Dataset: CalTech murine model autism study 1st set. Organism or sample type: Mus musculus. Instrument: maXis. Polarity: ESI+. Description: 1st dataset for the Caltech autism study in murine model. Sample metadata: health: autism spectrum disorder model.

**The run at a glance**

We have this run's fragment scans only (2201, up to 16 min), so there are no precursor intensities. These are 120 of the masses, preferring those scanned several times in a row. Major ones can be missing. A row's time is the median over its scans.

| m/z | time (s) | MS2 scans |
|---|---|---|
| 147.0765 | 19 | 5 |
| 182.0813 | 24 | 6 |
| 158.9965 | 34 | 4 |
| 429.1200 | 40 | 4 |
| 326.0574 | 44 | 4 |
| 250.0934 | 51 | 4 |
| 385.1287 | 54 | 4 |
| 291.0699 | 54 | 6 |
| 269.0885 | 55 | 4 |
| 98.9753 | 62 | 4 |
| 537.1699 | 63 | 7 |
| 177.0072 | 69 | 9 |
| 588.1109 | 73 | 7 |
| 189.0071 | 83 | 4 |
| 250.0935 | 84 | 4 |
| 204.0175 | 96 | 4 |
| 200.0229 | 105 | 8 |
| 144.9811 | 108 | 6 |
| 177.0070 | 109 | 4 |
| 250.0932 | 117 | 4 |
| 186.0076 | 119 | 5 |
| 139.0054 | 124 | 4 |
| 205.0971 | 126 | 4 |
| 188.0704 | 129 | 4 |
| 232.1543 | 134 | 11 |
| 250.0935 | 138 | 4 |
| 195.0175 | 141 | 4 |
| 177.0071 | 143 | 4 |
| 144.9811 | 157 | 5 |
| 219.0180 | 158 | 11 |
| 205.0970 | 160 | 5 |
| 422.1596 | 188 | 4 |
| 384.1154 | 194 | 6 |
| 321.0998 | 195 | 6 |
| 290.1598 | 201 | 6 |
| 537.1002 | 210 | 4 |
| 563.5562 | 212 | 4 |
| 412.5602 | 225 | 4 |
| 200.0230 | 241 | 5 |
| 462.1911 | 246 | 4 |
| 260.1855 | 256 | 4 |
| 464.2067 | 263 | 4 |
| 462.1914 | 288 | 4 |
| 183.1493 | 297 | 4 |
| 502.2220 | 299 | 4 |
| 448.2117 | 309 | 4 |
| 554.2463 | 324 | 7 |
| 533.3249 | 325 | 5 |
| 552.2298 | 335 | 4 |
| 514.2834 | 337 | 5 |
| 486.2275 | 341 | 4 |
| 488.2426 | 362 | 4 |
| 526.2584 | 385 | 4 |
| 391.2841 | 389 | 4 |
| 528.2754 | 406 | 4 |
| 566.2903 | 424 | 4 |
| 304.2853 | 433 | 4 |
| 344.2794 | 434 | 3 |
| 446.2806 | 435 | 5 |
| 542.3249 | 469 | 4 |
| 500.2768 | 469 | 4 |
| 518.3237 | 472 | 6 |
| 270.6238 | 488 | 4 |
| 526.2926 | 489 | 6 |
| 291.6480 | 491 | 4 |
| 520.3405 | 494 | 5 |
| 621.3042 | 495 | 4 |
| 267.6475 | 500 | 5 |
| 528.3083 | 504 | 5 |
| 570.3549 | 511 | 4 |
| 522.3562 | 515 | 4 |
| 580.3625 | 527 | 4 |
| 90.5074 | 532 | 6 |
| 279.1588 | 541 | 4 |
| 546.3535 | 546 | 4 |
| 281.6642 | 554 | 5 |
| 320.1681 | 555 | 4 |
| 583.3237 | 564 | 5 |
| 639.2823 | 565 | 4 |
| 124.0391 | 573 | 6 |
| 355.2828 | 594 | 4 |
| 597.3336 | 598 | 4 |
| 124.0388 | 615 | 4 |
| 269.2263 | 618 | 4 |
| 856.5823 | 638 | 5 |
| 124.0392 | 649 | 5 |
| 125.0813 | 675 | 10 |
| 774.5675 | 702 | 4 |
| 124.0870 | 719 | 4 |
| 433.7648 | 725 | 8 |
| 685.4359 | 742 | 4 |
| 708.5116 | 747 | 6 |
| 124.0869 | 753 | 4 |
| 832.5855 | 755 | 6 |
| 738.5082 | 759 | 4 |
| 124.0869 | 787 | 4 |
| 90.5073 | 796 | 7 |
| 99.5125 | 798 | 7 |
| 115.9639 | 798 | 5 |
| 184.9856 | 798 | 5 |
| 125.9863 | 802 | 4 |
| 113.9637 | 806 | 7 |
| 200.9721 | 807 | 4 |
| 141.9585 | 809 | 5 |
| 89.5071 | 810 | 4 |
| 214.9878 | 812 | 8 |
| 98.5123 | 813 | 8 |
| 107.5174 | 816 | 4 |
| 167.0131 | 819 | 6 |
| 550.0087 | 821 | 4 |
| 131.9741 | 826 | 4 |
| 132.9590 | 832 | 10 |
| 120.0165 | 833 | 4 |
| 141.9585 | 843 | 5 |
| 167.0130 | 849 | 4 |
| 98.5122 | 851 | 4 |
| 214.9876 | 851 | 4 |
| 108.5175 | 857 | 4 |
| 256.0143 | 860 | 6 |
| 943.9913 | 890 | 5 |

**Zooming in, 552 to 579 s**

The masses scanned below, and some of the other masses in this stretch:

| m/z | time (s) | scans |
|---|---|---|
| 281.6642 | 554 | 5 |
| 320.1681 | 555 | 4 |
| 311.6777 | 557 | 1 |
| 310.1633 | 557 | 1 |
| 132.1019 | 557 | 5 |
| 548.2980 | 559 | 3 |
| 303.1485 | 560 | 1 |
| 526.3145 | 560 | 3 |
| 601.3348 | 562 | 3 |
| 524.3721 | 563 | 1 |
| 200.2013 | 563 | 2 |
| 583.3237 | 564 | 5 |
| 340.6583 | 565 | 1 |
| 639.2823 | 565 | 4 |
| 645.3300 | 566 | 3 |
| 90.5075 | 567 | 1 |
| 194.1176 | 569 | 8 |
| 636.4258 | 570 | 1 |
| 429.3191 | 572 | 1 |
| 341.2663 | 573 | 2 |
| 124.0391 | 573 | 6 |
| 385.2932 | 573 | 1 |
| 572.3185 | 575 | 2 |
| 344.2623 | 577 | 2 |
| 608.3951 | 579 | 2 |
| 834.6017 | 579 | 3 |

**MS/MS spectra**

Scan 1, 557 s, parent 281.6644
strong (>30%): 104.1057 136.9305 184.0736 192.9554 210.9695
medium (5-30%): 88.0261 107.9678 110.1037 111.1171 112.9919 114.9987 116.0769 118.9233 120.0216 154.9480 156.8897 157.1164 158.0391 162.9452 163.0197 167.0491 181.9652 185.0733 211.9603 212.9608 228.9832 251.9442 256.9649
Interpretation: No formula scored well. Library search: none.

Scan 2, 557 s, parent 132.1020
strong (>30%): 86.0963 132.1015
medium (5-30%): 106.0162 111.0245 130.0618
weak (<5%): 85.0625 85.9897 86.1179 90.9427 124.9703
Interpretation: Likely formula C6H13NO2 ([M+H]+, ion C6H14NO2+). This scan alone may not settle the call.
Annotated peaks: 86.0963 C5H12N+ (loss of CH2O2); 132.1015 C6H14NO2+ precursor
Possible structures for C6H13NO2 [M+H]+ (probability): Isoleucine, CCC(C)C(N)C(=O)O: 15%; Leucine, CC(C)CC(N)C(=O)O: 3%; not listed: 82%

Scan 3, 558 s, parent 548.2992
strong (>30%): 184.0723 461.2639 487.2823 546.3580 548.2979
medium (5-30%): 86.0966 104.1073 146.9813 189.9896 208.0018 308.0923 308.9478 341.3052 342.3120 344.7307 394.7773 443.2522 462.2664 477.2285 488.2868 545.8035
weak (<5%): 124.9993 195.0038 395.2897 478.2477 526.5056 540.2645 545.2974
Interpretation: Composition C24H48NNaO9P+; not identified further.

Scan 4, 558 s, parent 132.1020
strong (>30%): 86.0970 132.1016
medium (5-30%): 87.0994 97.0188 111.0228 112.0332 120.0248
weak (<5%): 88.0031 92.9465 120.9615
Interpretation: [M+H]+ of C6H13NO2; a weak lead is Leucine, CC(C)CC(N)C(=O)O or something close to it. Class: Carboxylic acids and derivatives. This scan alone may not settle the call.
Annotated peaks: 86.0970 C5H12N+ (loss of CH2O2); 132.1016 C6H14NO2+ precursor

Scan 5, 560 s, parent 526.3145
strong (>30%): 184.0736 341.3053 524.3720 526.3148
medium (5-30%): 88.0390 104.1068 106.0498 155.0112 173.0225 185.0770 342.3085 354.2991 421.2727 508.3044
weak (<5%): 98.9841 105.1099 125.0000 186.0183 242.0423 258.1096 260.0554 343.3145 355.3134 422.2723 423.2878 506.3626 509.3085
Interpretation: Composition C24H49NO9P+; not identified further. Class: Glycerophospholipids.
Annotated peaks: 88.0390 C3H6NO2+; 104.1068 C5H14NO+; 106.0498 C3H8NO3+; 125.0000 C2H6O4P+; 184.0736 C5H15NO4P+; 341.3053 C21H41O3+ (loss of C3H8NO6P); 354.2991 C21H40NO3+ (loss of C3H9O6P); 421.2727 C21H42O6P+ (loss of C3H7NO3); 508.3044 C24H47NO8P+ (loss of H2O); 526.3148 C24H49NO9P+ precursor

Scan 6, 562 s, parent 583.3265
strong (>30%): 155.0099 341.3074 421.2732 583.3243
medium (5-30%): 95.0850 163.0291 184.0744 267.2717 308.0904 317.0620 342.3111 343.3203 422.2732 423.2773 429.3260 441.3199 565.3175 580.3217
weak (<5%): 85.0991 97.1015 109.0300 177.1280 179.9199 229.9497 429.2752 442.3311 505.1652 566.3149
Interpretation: Best ion formula, uncertain: C27H52O11P+. This scan alone may not settle the call.

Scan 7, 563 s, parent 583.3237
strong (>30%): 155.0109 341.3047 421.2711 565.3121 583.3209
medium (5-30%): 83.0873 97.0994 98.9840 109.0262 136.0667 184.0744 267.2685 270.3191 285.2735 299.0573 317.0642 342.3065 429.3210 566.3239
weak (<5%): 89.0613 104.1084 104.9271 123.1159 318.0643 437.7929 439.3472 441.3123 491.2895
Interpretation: Likely the lipid LPI 18:0 (C27H53O12P, [M+H-H2O]+).
Annotated peaks: 98.9840 H4O4P+; 123.1159 C9H15+; 155.0109 C3H8O5P+; 267.2685 C18H35O+; 341.3047 C21H41O3+; 421.2711 C21H42O6P+ (loss of C6H10O5); 429.3210 C24H45O6+ (loss of C3H7O5P); 565.3121 C27H50O10P+ (loss of H2O); 583.3209 C27H52O11P+ precursor

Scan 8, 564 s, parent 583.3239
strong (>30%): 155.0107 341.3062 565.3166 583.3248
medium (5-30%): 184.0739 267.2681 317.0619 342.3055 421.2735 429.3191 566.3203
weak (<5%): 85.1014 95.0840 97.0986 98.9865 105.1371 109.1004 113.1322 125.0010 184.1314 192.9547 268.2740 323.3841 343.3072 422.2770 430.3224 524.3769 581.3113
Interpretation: Likely the lipid LPI 18:0 (C27H53O12P, [M+H-H2O]+).
Annotated peaks: 85.1014 C6H13+; 113.1322 C8H17+; 155.0107 C3H8O5P+; 267.2681 C18H35O+; 317.0619 C9H18O10P+; 341.3062 C21H41O3+; 429.3191 C24H45O6+ (loss of C3H7O5P); 583.3248 C27H52O11P+ precursor

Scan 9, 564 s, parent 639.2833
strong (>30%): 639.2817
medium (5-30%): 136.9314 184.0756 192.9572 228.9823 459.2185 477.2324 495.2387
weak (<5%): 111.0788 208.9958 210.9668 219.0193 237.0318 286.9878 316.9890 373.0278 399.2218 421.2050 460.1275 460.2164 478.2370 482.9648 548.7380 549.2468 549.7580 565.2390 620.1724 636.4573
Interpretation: Best ion formula, uncertain: C26H48NaO16+.
Annotated peaks: 111.0788 C5H12NaO+; 399.2218 C17H35O10+; 459.2185 C20H36NaO10+ (loss of C6H12O6); 549.2468 C23H42NaO13+ (loss of C3H6O3); 639.2817 C26H48NaO16+ precursor

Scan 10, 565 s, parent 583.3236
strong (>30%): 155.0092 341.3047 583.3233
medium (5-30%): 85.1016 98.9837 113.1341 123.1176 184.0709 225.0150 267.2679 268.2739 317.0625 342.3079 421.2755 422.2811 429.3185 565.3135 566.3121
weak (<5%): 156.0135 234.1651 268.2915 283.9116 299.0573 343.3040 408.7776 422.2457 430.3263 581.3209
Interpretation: Likely the lipid LPI 18:0 (C27H53O12P, [M+H-H2O]+).
Annotated peaks: 85.1016 C6H13+; 98.9837 H4O4P+; 155.0092 C3H8O5P+; 225.0150 C6H10O7P+; 267.2679 C18H35O+; 341.3047 C21H41O3+; 421.2755 C21H41O8+ (loss of C6H11O3P); 429.3185 C24H45O6+ (loss of C3H7O5P); 565.3135 C27H50O10P+ (loss of H2O)

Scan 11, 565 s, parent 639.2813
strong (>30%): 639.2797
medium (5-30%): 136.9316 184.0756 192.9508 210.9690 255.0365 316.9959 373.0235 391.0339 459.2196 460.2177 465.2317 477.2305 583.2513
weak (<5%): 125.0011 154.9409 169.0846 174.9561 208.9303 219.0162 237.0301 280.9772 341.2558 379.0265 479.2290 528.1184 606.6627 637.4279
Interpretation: Neutral losses: C6H10O5 to 477.2305, C6H12O6 to 459.2196. No formula scored well. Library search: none.

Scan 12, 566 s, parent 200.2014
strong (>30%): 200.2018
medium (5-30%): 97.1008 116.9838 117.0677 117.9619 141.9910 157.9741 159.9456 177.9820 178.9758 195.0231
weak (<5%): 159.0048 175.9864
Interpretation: Best ion formula, uncertain: C12H26NO+. This scan alone may not settle the call.

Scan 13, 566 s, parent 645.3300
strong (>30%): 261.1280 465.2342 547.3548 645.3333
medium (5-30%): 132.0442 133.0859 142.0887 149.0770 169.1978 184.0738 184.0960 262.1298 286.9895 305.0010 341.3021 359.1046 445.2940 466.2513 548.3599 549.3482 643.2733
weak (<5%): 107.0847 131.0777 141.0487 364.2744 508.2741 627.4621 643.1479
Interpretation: Neutral losses: H3PO4 to 547.3548. No formula scored well. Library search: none.

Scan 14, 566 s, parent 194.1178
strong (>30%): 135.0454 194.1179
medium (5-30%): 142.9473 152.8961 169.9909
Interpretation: Best ion formula, uncertain: C11H16NO2+.

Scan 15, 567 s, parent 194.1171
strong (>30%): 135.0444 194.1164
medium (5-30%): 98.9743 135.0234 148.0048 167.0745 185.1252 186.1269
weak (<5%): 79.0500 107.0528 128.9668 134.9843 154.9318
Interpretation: Best ion formula, uncertain: C11H16NO2+.

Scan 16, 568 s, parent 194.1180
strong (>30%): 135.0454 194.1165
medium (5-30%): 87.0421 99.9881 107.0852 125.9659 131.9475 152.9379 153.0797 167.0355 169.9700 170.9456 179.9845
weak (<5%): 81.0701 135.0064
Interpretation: Best ion formula, uncertain: C11H16NO2+. This scan alone may not settle the call.

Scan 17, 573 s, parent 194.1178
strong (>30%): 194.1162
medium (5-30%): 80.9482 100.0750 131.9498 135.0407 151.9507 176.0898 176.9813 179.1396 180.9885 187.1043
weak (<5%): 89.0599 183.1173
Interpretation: Best ion formula, uncertain: C11H16NO2+. This scan alone may not settle the call.

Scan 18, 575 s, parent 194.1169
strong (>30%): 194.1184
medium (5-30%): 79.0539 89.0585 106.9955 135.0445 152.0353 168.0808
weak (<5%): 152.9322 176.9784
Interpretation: Best ion formula, uncertain: C11H16NO2+.

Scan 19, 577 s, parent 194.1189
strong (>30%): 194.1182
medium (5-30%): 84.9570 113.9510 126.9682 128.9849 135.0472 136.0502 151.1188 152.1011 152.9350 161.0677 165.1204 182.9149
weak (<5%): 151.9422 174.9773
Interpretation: Best ion formula, uncertain: C11H16NO2+. This scan alone may not settle the call.

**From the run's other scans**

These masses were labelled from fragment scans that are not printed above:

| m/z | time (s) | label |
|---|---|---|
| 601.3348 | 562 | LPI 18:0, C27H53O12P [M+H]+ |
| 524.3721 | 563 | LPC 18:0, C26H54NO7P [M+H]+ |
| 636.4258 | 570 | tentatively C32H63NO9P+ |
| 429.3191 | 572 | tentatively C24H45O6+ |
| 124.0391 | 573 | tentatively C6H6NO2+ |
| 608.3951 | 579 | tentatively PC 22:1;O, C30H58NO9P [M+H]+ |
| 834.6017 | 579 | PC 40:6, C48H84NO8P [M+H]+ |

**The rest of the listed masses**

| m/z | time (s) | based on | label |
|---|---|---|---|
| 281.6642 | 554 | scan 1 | unknown |
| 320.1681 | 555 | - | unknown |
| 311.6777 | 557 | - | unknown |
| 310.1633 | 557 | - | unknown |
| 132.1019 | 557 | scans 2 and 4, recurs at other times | tentatively Leucine or an isomer, C6H13NO2 [M+H]+ (perhaps background, or a peak's tail) |
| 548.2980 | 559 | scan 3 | probably C24H48NNaO9P+ |
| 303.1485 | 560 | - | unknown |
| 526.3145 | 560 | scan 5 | C24H49NO9P+ |
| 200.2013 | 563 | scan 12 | tentatively C12H26NO+ |
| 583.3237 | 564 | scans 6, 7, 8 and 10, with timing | probably [M+H-H2O]+ of the molecule that gives 601.3348 (LPI 18:0) |
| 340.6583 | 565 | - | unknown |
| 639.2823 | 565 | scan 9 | tentatively C26H48NaO16+ |
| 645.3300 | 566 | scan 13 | unknown |
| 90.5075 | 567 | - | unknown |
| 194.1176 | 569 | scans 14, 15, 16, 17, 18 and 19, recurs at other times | tentatively C11H16NO2+ (perhaps background, or a peak's tail) |
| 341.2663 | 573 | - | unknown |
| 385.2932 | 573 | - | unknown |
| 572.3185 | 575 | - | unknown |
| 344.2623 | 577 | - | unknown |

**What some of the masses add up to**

- At 562 s, 2 masses probably come from one molecule, LPI 18:0 (C27H53O12P): 601.3348 [M+H]+ and 583.3237 [M+H-H2O]+.